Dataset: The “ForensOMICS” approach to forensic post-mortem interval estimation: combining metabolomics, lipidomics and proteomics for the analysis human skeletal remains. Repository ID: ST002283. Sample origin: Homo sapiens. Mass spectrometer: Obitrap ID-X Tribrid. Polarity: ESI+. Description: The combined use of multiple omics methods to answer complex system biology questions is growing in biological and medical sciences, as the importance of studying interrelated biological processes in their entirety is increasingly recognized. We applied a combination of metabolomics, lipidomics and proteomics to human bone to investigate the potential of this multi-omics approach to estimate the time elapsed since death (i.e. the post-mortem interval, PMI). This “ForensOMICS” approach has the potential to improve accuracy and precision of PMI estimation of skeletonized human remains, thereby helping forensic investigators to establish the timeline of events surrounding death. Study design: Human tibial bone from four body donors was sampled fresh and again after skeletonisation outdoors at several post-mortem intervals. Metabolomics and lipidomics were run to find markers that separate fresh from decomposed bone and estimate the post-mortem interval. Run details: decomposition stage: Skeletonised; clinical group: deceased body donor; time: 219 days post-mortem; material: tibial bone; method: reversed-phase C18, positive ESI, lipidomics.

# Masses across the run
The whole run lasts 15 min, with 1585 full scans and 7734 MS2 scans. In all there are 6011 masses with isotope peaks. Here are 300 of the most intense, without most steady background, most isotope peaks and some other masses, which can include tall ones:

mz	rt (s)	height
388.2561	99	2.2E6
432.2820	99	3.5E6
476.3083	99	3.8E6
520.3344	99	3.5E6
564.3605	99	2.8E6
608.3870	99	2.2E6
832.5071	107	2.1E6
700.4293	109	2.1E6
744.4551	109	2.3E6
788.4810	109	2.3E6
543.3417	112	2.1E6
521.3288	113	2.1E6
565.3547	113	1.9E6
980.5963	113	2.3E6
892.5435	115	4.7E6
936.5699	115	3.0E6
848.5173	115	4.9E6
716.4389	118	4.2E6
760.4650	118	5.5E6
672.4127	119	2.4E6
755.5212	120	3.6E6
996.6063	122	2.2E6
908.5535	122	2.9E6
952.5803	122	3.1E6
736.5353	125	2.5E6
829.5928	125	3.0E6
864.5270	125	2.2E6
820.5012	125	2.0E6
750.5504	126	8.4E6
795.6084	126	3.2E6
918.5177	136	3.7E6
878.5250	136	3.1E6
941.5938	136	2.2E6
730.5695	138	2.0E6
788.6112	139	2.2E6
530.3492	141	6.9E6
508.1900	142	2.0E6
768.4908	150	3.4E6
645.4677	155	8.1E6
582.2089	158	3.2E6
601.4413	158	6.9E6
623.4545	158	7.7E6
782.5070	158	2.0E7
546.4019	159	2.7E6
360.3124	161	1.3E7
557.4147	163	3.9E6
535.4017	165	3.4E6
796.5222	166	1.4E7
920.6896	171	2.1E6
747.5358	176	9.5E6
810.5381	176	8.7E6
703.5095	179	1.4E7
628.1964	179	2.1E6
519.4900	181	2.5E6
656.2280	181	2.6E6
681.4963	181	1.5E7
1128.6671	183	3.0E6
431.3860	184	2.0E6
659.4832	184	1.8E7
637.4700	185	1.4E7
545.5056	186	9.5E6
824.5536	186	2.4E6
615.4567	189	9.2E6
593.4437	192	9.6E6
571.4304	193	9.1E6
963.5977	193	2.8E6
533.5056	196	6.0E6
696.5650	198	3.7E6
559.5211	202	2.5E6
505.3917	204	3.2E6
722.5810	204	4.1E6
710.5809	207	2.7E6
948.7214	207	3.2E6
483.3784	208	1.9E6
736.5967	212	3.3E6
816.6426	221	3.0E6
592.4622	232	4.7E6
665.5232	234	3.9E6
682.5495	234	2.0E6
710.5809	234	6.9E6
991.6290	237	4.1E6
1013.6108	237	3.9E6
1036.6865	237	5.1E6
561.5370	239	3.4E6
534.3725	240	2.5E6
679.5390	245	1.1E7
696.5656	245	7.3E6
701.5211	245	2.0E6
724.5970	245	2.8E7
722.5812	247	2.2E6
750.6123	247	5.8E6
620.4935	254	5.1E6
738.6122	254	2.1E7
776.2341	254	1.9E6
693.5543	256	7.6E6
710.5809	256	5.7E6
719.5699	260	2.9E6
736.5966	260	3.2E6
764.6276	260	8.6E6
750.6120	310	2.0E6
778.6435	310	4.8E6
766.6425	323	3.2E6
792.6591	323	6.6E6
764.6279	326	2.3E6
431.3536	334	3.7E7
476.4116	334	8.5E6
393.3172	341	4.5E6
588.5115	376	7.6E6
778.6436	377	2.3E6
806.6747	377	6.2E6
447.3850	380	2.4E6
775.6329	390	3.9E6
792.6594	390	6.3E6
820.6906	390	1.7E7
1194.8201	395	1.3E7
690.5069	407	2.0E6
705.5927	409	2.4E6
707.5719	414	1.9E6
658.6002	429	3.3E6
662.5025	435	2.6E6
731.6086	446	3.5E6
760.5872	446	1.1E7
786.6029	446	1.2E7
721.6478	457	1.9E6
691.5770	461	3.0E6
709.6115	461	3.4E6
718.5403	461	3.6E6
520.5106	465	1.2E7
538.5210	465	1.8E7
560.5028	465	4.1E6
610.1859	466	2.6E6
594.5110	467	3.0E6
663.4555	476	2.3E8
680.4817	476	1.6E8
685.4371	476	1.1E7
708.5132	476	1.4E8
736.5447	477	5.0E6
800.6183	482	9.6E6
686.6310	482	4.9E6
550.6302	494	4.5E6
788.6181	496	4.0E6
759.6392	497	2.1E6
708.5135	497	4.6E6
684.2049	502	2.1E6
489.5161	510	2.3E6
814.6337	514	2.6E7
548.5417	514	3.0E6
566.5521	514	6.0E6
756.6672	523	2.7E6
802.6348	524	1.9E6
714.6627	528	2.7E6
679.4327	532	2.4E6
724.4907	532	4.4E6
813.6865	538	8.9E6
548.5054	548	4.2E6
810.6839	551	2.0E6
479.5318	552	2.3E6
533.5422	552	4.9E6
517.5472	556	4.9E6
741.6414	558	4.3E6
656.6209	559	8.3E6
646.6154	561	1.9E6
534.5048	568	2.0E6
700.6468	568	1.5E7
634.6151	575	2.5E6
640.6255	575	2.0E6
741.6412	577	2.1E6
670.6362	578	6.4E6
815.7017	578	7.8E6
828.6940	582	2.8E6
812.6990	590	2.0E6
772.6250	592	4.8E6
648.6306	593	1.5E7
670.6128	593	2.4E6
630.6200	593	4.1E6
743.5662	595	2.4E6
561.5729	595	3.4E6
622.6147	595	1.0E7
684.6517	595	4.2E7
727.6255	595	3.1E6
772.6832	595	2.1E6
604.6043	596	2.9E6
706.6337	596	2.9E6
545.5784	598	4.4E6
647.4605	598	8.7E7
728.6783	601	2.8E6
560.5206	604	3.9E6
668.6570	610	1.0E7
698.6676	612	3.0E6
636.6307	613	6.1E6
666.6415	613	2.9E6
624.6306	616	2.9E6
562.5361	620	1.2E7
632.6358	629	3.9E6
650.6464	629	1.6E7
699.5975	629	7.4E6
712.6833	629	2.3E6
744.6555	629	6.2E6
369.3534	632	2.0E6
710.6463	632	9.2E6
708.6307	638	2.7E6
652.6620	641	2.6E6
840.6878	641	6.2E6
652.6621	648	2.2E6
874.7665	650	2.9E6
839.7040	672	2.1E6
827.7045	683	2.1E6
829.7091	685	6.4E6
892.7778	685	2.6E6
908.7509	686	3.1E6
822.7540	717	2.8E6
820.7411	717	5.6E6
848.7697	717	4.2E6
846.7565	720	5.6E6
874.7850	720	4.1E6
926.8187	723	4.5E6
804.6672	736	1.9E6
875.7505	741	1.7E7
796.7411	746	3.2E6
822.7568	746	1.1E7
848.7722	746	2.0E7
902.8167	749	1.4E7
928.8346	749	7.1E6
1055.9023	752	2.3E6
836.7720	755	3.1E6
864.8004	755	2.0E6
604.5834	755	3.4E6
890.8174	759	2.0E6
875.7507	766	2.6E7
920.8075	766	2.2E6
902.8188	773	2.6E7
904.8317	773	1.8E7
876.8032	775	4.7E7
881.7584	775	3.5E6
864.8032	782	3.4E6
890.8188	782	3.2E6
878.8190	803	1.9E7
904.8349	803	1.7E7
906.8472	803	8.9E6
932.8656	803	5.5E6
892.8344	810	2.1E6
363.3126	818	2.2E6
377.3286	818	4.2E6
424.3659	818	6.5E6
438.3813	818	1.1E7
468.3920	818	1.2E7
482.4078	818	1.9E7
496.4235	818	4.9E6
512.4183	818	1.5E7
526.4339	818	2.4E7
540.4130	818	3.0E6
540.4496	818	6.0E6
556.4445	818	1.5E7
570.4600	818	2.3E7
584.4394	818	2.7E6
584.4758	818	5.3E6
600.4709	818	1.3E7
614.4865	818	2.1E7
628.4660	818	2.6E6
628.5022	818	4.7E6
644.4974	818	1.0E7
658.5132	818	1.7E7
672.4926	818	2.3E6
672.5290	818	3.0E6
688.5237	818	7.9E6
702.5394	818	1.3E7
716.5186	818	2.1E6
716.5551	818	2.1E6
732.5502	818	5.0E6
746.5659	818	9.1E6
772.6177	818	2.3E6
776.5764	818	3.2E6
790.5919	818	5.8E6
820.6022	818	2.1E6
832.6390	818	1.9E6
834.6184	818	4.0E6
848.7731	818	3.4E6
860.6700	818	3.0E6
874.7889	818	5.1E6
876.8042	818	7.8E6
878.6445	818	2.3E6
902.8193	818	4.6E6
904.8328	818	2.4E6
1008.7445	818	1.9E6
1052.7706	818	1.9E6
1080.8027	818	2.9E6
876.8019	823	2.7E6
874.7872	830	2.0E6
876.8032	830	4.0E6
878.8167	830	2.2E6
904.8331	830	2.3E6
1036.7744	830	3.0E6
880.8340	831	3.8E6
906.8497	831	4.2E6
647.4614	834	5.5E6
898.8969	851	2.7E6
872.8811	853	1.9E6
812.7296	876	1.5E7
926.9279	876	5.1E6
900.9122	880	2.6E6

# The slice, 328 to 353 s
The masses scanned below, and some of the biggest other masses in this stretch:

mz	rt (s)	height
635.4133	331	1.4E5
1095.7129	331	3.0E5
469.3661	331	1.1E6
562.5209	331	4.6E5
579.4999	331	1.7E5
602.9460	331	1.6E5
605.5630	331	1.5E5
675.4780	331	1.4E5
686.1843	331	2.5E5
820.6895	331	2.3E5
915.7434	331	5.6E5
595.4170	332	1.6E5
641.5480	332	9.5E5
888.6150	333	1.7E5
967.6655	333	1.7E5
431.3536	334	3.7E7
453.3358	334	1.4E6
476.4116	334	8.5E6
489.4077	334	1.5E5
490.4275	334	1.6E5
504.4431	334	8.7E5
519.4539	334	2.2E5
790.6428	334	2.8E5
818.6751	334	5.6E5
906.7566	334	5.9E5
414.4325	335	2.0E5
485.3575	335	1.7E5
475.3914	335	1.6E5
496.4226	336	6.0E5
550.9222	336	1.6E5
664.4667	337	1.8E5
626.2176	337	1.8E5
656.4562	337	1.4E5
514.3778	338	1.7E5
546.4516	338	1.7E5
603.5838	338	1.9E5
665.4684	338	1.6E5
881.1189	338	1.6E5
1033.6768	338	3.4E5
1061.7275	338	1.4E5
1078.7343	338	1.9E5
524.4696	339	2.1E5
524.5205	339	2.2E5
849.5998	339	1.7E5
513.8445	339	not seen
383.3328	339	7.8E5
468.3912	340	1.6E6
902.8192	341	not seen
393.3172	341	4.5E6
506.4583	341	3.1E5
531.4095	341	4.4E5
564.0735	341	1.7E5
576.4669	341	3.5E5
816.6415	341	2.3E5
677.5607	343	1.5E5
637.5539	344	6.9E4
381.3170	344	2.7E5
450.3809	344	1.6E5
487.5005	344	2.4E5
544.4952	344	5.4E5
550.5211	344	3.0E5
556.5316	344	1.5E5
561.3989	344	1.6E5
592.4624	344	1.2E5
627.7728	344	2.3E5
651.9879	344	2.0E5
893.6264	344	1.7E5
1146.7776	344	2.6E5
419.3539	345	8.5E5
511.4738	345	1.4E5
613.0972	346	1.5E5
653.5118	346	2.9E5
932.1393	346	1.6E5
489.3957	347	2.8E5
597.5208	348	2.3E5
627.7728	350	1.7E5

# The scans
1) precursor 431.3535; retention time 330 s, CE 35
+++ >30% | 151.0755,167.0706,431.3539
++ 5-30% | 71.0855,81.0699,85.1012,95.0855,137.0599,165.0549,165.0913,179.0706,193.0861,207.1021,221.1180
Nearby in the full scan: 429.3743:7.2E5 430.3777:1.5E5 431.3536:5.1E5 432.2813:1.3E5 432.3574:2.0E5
Ion formula C28H47O3+; adduct and structure open. Likely class: Prenol lipids.
Annotated peaks: 431.3539 C28H47O3+ (precursor); 221.1180 C13H17O3+; 207.1021 C12H15O3+; 193.0861 C11H13O3+; 179.0706 C10H11O3+; 167.0706 C9H11O3+; 165.0913 C10H13O2+; 165.0549 C9H9O3+; 151.0755 C9H11O2+; 137.0599 C8H9O2+; 95.0855 C7H11+; 85.1012 C6H13+; 81.0699 C6H9+; 71.0855 C5H11+

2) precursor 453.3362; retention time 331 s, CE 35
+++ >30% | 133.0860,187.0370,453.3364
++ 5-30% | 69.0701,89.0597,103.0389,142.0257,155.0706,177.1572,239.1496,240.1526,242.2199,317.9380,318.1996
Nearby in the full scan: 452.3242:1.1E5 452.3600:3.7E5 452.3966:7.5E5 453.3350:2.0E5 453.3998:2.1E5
Ion formula C28H46NaO3+; adduct and structure open. This ion alone may not settle the call.
Annotated peaks: 453.3364 C28H46NaO3+ (precursor); 187.0370 C9H8NaO3+; 155.0706 C8H11O3+; 103.0389 C4H7O3+; 69.0701 C5H9+

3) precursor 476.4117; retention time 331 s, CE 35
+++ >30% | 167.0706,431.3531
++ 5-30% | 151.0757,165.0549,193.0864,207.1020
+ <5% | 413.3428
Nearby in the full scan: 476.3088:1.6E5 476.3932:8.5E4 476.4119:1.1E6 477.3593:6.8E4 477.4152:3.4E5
Formula only (level 4): C30H53NO3, [M+H]+.
Annotated peaks: 431.3531 C28H47O3+ (C2H7N lost); 413.3428 C28H45O2+; 207.1020 C12H15O3+; 193.0864 C11H13O3+; 167.0706 C9H11O3+; 165.0549 C9H9O3+; 151.0757 C9H11O2+

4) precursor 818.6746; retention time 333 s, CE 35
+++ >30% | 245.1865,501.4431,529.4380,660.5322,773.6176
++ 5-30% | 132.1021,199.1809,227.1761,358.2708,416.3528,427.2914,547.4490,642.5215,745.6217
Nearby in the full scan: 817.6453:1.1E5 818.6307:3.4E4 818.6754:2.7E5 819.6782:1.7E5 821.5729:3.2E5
Losses from the precursor: C2H7N to 773.6176. By mass alone: 132.1021 C6H14NO2+.

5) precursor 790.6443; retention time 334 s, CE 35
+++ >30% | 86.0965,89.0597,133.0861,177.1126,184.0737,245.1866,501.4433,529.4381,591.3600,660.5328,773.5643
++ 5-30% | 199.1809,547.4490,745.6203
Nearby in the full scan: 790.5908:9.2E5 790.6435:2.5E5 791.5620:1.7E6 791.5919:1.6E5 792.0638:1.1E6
By mass alone: 89.0597 C4H9O2+, 86.0965 C5H12N+. The spectrum may be mixed.

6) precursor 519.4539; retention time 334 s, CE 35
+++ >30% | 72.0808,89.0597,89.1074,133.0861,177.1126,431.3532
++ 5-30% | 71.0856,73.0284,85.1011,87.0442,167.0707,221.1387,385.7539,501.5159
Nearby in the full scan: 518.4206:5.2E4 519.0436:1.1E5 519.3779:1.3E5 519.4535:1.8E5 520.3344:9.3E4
By mass alone: 167.0707 C9H11O3+, 89.1074 C4H13N2+, 89.0597 C4H9O2+, 87.0442 C4H7O2+, 85.1011 C6H13+, 73.0284 C3H5O2+, 72.0808 C4H10N+, 71.0856 C5H11+. The spectrum may be mixed.

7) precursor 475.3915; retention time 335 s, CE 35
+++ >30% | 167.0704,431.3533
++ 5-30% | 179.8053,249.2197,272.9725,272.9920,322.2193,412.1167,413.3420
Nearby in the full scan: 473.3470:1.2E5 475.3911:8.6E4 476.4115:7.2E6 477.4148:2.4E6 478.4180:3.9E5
Candidate ion formulas, none certain: C29H51N2O3+ 0.26.

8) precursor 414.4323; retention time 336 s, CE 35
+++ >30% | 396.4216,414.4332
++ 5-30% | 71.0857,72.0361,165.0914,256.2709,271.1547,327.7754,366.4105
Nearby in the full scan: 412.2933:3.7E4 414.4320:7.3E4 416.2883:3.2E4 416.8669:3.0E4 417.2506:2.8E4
C26H56NO2+; most likely C26H55NO2 as [M+H]+. No structure assigned.
Annotated peaks: 414.4332 C26H56NO2+ (precursor); 396.4216 C26H54NO+ (H2O lost); 366.4105 C25H52N+ (CH4O2 lost); 71.0857 C5H11+

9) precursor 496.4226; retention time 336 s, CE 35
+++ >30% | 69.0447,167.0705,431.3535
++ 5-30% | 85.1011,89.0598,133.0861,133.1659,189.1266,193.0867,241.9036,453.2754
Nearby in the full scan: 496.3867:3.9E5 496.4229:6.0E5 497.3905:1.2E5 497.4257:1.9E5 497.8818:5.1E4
By mass alone: 89.0598 C4H9O2+, 85.1011 C6H13+, 69.0447 C3H5N2+.

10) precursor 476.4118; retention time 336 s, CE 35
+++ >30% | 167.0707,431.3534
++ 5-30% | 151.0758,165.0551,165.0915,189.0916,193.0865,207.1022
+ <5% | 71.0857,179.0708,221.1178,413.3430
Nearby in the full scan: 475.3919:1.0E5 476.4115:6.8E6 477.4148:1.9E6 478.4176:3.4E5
Losses from the precursor: C2H7N to 431.3534. Candidate ion formulas, none certain: C30H54NO3+ 0.88. If right, neutral C30H53NO3, [M+H]+. Under C30H54NO3+: assigned product ions: 431.3534 C28H47O3+, 413.3430 C28H45O2+, 221.1178 C13H17O3+, 207.1022 C12H15O3+, 193.0865 C11H13O3+, 189.0916 C12H13O2+, 179.0708 C10H11O3+, 167.0707 C9H11O3+, 165.0915 C10H13O2+, 165.0551 C9H9O3+, 151.0758 C9H11O2+, 71.0857 C5H11+.

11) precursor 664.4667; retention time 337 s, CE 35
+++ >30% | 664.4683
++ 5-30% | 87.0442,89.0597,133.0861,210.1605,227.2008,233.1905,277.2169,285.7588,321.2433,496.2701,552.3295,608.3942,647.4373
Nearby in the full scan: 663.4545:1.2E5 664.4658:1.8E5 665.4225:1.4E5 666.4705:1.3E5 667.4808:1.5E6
By mass alone: 89.0597 C4H9O2+, 87.0442 C4H7O2+.

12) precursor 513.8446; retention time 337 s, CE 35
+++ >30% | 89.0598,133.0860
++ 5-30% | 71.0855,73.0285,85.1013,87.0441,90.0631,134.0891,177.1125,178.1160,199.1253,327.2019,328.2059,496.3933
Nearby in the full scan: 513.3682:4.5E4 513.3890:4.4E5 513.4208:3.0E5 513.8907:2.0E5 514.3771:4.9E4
By mass alone: 89.0598 C4H9O2+, 87.0441 C4H7O2+, 85.1013 C6H13+, 73.0285 C3H5O2+, 71.0855 C5H11+.

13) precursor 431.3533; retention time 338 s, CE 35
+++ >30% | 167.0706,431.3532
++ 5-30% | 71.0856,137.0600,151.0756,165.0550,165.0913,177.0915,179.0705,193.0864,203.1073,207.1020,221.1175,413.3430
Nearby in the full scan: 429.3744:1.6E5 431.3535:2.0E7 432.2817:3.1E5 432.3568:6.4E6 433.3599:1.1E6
Ion formula C28H47O3+; adduct and structure open. Likely class: Prenol lipids.
Annotated peaks: 431.3532 C28H47O3+ (precursor); 413.3430 C28H45O2+ (H2O lost); 221.1175 C13H17O3+; 207.1020 C12H15O3+; 203.1073 C13H15O2+; 193.0864 C11H13O3+; 179.0705 C10H11O3+; 177.0915 C11H13O2+; 167.0706 C9H11O3+; 165.0913 C10H13O2+; 165.0550 C9H9O3+; 151.0756 C9H11O2+; 137.0600 C8H9O2+; 71.0856 C5H11+

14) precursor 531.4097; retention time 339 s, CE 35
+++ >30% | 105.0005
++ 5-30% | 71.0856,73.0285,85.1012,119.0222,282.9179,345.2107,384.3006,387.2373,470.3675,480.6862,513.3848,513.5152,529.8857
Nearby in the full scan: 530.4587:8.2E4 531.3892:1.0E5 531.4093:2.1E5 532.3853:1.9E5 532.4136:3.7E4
C30H59O5S+; most likely C30H58O5S as [M+H]+. No structure assigned.
Possible structures for C30H58O5S [M+H]+ (probability): 0.29 Didodecyl 3,3'-sulphinylbispropionate, CCCCCCCCCCCCOC(=O)CC[S+]([O-])CCC(=O)OCCCCCCCCCCCC; 0.04 dibutyl 2-(1-hexadecoxyethylsulfanyl)butanedioate, CCCCCCCCCCCCCCCCOC(C)SC(CC(=O)OCCCC)C(=O)OCCCC; 0.03 CCCCCCCCCCCCOC(=O)CCSCC(O)C(=O)OCCCCCCCCCCCC; 0.64 something else
Annotated peaks: 345.2107 C18H33O4S+ (C12H26O lost); 105.0005 C3H5O2S+; 85.1012 C6H13+; 73.0285 C3H5O2+; 71.0856 C5H11+

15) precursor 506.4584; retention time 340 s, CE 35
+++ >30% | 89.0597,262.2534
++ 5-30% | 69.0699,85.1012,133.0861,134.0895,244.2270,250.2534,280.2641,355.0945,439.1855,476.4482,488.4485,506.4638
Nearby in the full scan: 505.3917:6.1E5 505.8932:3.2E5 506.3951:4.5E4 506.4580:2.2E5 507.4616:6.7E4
C32H60NO3+; most likely C32H59NO3 as [M+H]+. No structure assigned.
Annotated peaks: 476.4482 C31H58NO2+ (CH2O lost); 280.2641 C18H34NO+; 262.2534 C18H32N+; 250.2534 C17H32N+; 244.2270 C14H30NO2+; 85.1012 C6H13+; 69.0699 C5H9+

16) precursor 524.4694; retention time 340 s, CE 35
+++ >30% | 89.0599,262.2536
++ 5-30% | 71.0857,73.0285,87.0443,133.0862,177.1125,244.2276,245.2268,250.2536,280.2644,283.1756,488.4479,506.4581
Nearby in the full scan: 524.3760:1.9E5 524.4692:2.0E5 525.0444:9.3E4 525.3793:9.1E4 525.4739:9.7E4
By mass alone: 89.0599 C4H9O2+, 87.0443 C4H7O2+, 73.0285 C3H5O2+, 71.0857 C5H11+. The spectrum may be mixed.

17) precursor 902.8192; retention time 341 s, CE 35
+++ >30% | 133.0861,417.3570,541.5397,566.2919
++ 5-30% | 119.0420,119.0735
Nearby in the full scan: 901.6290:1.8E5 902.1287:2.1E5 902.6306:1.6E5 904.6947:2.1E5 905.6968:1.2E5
Ion formula C57H108NO6+; adduct and structure open.
Annotated peaks: 417.3570 C24H49O5+

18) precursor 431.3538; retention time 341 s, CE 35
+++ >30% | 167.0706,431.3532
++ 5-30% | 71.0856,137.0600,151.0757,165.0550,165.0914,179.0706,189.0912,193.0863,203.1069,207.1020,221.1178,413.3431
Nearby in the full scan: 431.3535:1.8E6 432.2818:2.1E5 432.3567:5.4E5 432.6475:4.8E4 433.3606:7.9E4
Ion formula C28H47O3+; adduct and structure open. Likely class: Prenol lipids.
Annotated peaks: 431.3532 C28H47O3+ (precursor); 413.3431 C28H45O2+ (H2O lost); 221.1178 C13H17O3+; 207.1020 C12H15O3+; 203.1069 C13H15O2+; 193.0863 C11H13O3+; 189.0912 C12H13O2+; 179.0706 C10H11O3+; 167.0706 C9H11O3+; 165.0914 C10H13O2+; 165.0550 C9H9O3+; 151.0757 C9H11O2+; 137.0600 C8H9O2+; 71.0856 C5H11+

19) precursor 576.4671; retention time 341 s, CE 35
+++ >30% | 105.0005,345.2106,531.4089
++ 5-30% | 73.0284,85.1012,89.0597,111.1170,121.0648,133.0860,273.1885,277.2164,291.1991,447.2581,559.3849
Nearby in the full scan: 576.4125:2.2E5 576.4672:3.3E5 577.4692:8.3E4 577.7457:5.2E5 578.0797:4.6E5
C32H66NO5S+; most likely C32H62O5S as [M+NH4]+. No structure assigned. Likely class: Carboxylic acids and derivatives.
Annotated peaks: 531.4089 C30H59O5S+ (C2H7N lost); 291.1991 C15H31O3S+; 277.2164 C18H29O2+; 273.1885 C15H29O2S+; 121.0648 C8H9O+; 111.1170 C8H15+; 105.0005 C3H5O2S+; 85.1012 C6H13+; 73.0284 C3H5O2+

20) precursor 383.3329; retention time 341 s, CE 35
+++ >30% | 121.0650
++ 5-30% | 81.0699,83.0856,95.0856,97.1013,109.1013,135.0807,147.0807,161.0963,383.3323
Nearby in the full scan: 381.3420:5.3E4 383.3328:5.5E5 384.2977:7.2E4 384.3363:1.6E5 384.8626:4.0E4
Ion formula probably C27H43O+. May be an in-source fragment.
Annotated peaks: 383.3323 C27H43O+ (precursor); 161.0963 C11H13O+; 147.0807 C10H11O+; 135.0807 C9H11O+; 121.0650 C8H9O+; 109.1013 C8H13+; 97.1013 C7H13+; 95.0856 C7H11+; 83.0856 C6H11+; 81.0699 C6H9+

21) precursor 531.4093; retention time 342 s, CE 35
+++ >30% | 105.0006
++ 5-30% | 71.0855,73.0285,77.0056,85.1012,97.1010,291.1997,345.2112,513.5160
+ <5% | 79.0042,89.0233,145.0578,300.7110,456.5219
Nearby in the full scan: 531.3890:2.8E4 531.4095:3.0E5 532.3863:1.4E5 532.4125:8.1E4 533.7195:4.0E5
C30H59O5S+; most likely C30H58O5S as [M+H]+. No structure assigned. Likely class: Carboxylic acids and derivatives.
Annotated peaks: 291.1997 C15H31O3S+; 105.0006 C3H5O2S+; 97.1010 C7H13+; 89.0233 C3H5O3+; 85.1012 C6H13+; 77.0056 C2H5OS+; 73.0285 C3H5O2+; 71.0855 C5H11+

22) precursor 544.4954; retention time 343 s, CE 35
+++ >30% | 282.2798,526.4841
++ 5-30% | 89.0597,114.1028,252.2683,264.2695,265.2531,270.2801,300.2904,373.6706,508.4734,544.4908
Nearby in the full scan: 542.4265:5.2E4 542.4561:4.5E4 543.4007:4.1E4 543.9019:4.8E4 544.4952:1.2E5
Tentatively the lipid Cer 32:0;O4 (C32H65NO5, [M+H]+).
Annotated peaks: 544.4908 C32H66NO5+ (precursor); 526.4841 C32H64NO4+ (H2O lost); 508.4734 C32H62NO3+ (2 H2O lost); 300.2904 C18H38NO2+; 282.2798 C18H36NO+; 270.2801 C17H36NO+; 265.2531 C18H33O+; 264.2695 C18H34N+; 252.2683 C17H34N+

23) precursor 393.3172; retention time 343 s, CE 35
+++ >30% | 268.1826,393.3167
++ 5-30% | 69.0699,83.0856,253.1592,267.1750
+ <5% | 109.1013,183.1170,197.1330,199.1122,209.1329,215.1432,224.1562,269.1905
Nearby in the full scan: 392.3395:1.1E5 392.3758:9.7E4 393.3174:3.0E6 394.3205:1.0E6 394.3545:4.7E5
[M+H]+ of C28H40O; best candidate, uncertain: Ergosta-4,6,8(14),22-tetraen-3-one, CC(C)C(C)C=CC(C)C1CCC2=C3C=CC4=CC(=O)CCC4(C)C3CCC21C.
Possible structures for C28H40O [M+H]+ (probability): 0.67 Ergosta-4,6,8(14),22-tetraen-3-one, CC(C)C(C)C=CC(C)C1CCC2=C3C=CC4=CC(=O)CCC4(C)C3CCC21C; 0.33 something else
Annotated peaks: 393.3167 C28H41O+ (precursor); 269.1905 C19H25O+ (C9H16 lost); 268.1826 C19H24O+•; 267.1750 C19H23O+ (C9H18 lost); 253.1592 C18H21O+ (C10H20 lost); 215.1432 C15H19O+ (C13H22 lost); 209.1329 C16H17+ (C12H24O lost); 199.1122 C14H15O+ (C14H26 lost); 197.1330 C15H17+ (C13H24O lost); 183.1170 C14H15+; 109.1013 C8H13+; 83.0856 C6H11+; 69.0699 C5H9+

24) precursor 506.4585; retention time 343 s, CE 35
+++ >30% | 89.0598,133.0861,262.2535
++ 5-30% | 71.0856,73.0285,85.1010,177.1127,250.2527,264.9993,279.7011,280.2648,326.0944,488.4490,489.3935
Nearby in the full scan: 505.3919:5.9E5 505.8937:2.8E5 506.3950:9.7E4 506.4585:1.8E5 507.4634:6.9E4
C32H60NO3+; most likely C32H59NO3 as [M+H]+. No structure assigned.
Annotated peaks: 262.2535 C18H32N+; 250.2527 C17H32N+; 85.1010 C6H13+; 73.0285 C3H5O2+; 71.0856 C5H11+

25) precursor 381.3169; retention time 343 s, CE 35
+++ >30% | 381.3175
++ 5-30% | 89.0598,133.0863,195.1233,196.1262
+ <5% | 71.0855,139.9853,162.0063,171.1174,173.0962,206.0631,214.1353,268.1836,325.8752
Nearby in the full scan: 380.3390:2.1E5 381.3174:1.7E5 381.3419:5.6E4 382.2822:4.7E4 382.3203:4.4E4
By mass alone: 171.1174 C13H15+, 89.0598 C4H9O2+, 71.0855 C5H11+.

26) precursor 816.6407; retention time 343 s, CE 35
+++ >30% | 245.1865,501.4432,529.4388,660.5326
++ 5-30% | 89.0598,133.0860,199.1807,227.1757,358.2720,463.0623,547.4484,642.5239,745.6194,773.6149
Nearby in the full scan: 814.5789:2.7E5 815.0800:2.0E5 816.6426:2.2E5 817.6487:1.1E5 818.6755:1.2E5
By mass alone: 89.0598 C4H9O2+.

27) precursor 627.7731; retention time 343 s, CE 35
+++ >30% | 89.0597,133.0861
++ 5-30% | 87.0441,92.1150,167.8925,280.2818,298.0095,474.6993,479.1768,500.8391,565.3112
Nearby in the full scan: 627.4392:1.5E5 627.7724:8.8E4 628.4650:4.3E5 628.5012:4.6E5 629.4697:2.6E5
By mass alone: 89.0597 C4H9O2+, 87.0441 C4H7O2+. The spectrum may be mixed.

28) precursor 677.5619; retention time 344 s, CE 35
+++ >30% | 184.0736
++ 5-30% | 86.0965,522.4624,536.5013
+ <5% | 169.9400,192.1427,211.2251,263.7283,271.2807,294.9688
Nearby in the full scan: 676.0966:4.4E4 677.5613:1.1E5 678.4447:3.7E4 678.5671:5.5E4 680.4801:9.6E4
[M+H]+ of SM 32:0;O2, C37H77N2O6P (rule-based lipid annotation).
Annotated peaks: 184.0736 C5H15NO4P+; 86.0965 C5H12N+

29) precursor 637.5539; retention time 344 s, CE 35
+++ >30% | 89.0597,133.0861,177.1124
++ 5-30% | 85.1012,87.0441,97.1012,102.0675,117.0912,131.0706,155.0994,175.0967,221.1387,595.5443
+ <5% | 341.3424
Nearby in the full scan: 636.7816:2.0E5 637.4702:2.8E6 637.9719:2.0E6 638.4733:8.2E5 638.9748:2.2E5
By mass alone: 131.0706 C6H11O3+, 117.0912 C6H13O2+, 97.1012 C7H13+, 89.0597 C4H9O2+, 87.0441 C4H7O2+, 85.1012 C6H13+. The spectrum may be mixed.

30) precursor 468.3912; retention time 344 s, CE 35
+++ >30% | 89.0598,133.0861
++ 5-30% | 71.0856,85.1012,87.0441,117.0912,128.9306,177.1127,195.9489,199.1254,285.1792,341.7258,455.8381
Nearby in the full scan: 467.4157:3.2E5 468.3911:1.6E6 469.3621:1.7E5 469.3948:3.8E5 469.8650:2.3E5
Ion formula probably C24H54NO7+. A better scan would help confirm this.
Possible structures for C24H50O7 [M+NH4]+ (probability): 0.18 Hexaethylene glycol monododecyl ether, CCCCCCCCCCCCOCCOCCOCCOCCOCCOCCO; 0.82 something else
Annotated peaks: 117.0912 C6H13O2+; 87.0441 C4H7O2+; 85.1012 C6H13+; 71.0856 C5H11+

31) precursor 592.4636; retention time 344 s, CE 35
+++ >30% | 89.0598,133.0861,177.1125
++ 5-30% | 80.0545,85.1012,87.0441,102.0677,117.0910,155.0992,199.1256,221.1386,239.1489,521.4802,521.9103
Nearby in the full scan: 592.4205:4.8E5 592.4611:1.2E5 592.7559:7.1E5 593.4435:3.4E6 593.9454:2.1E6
By mass alone: 117.0910 C6H13O2+, 89.0598 C4H9O2+, 87.0441 C4H7O2+, 85.1012 C6H13+. The spectrum may be mixed.

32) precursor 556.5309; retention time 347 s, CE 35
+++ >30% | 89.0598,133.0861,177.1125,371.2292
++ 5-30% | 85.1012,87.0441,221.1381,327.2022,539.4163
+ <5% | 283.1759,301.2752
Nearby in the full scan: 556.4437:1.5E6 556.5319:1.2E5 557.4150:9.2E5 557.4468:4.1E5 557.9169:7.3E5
Ion formula probably C34H70NO4+. The spectrum may be mixed.
Annotated peaks: 87.0441 C4H7O2+; 85.1012 C6H13+

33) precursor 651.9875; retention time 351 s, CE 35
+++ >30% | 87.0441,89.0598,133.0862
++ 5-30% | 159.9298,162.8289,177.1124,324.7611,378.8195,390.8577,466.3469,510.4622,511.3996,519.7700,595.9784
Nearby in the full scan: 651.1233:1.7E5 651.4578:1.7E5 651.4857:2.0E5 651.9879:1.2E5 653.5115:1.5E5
By mass alone: 89.0598 C4H9O2+, 87.0441 C4H7O2+. The spectrum may be mixed.

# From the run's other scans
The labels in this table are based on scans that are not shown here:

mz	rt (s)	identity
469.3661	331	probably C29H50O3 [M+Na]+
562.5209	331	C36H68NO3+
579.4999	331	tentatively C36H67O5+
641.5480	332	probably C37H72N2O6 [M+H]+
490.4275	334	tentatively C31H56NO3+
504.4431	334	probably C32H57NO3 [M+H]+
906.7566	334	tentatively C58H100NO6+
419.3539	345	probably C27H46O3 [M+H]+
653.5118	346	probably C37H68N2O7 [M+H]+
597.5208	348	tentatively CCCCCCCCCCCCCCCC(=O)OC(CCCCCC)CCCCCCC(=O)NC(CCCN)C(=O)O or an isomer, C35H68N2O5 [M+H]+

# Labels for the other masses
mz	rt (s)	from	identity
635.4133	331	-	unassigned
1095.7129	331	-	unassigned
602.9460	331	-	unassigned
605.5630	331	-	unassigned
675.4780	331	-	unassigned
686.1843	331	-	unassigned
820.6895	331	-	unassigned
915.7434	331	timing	probably [2M+Na]+ of the molecule that gives 469.3661 (C29H50O3)
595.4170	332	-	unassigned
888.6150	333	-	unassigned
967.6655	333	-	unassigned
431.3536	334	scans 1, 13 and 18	C28H47O3+
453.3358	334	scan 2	probably C28H46NaO3+
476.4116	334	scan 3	probably C30H53NO3 [M+H]+
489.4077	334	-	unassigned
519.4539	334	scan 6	unassigned
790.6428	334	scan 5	unassigned
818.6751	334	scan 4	unassigned
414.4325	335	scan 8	probably C26H55NO2 [M+H]+
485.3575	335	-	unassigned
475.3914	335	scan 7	unassigned
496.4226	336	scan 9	unassigned
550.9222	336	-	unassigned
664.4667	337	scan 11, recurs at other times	unassigned (perhaps background, or a peak's tail)
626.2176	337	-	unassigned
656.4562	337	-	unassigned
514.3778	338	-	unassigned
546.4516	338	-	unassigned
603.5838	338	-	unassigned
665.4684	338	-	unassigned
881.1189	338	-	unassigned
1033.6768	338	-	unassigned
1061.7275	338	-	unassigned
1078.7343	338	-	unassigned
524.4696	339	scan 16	unassigned
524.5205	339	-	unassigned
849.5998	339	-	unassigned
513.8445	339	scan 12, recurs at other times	unassigned (perhaps background, or a peak's tail)
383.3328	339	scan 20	tentatively C27H43O+
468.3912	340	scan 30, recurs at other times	tentatively C24H54NO7+ (perhaps background, or a peak's tail)
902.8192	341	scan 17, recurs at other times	C57H108NO6+ (not in the survey scan, so doubtful) (perhaps background, or a peak's tail)
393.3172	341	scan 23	tentatively Ergosta-4,6,8(14),22-tetraen-3-one, C28H40O [M+H]+
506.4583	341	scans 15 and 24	probably C32H59NO3 [M+H]+
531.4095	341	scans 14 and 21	probably C30H58O5S [M+H]+
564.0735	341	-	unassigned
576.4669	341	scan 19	probably C32H62O5S [M+NH4]+
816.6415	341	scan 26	unassigned
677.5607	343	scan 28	SM 32:0;O2, C37H77N2O6P [M+H]+
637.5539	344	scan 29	unassigned
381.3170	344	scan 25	unassigned
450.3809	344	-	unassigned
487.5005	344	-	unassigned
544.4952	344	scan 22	tentatively Cer 32:0;O4, C32H65NO5 [M+H]+
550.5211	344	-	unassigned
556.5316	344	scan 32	tentatively C34H70NO4+ (the spectrum may be mixed)
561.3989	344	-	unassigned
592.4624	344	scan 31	unassigned
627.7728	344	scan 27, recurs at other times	unassigned (perhaps background, or a peak's tail)
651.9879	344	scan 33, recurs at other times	unassigned (perhaps background, or a peak's tail)
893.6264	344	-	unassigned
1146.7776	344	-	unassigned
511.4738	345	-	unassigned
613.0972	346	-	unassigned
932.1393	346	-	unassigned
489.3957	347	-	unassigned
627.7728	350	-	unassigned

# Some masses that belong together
- At 331 s, 2 masses probably come from one molecule, C29H50O3: 469.3661 [M+Na]+ and 915.7434 [2M+Na]+.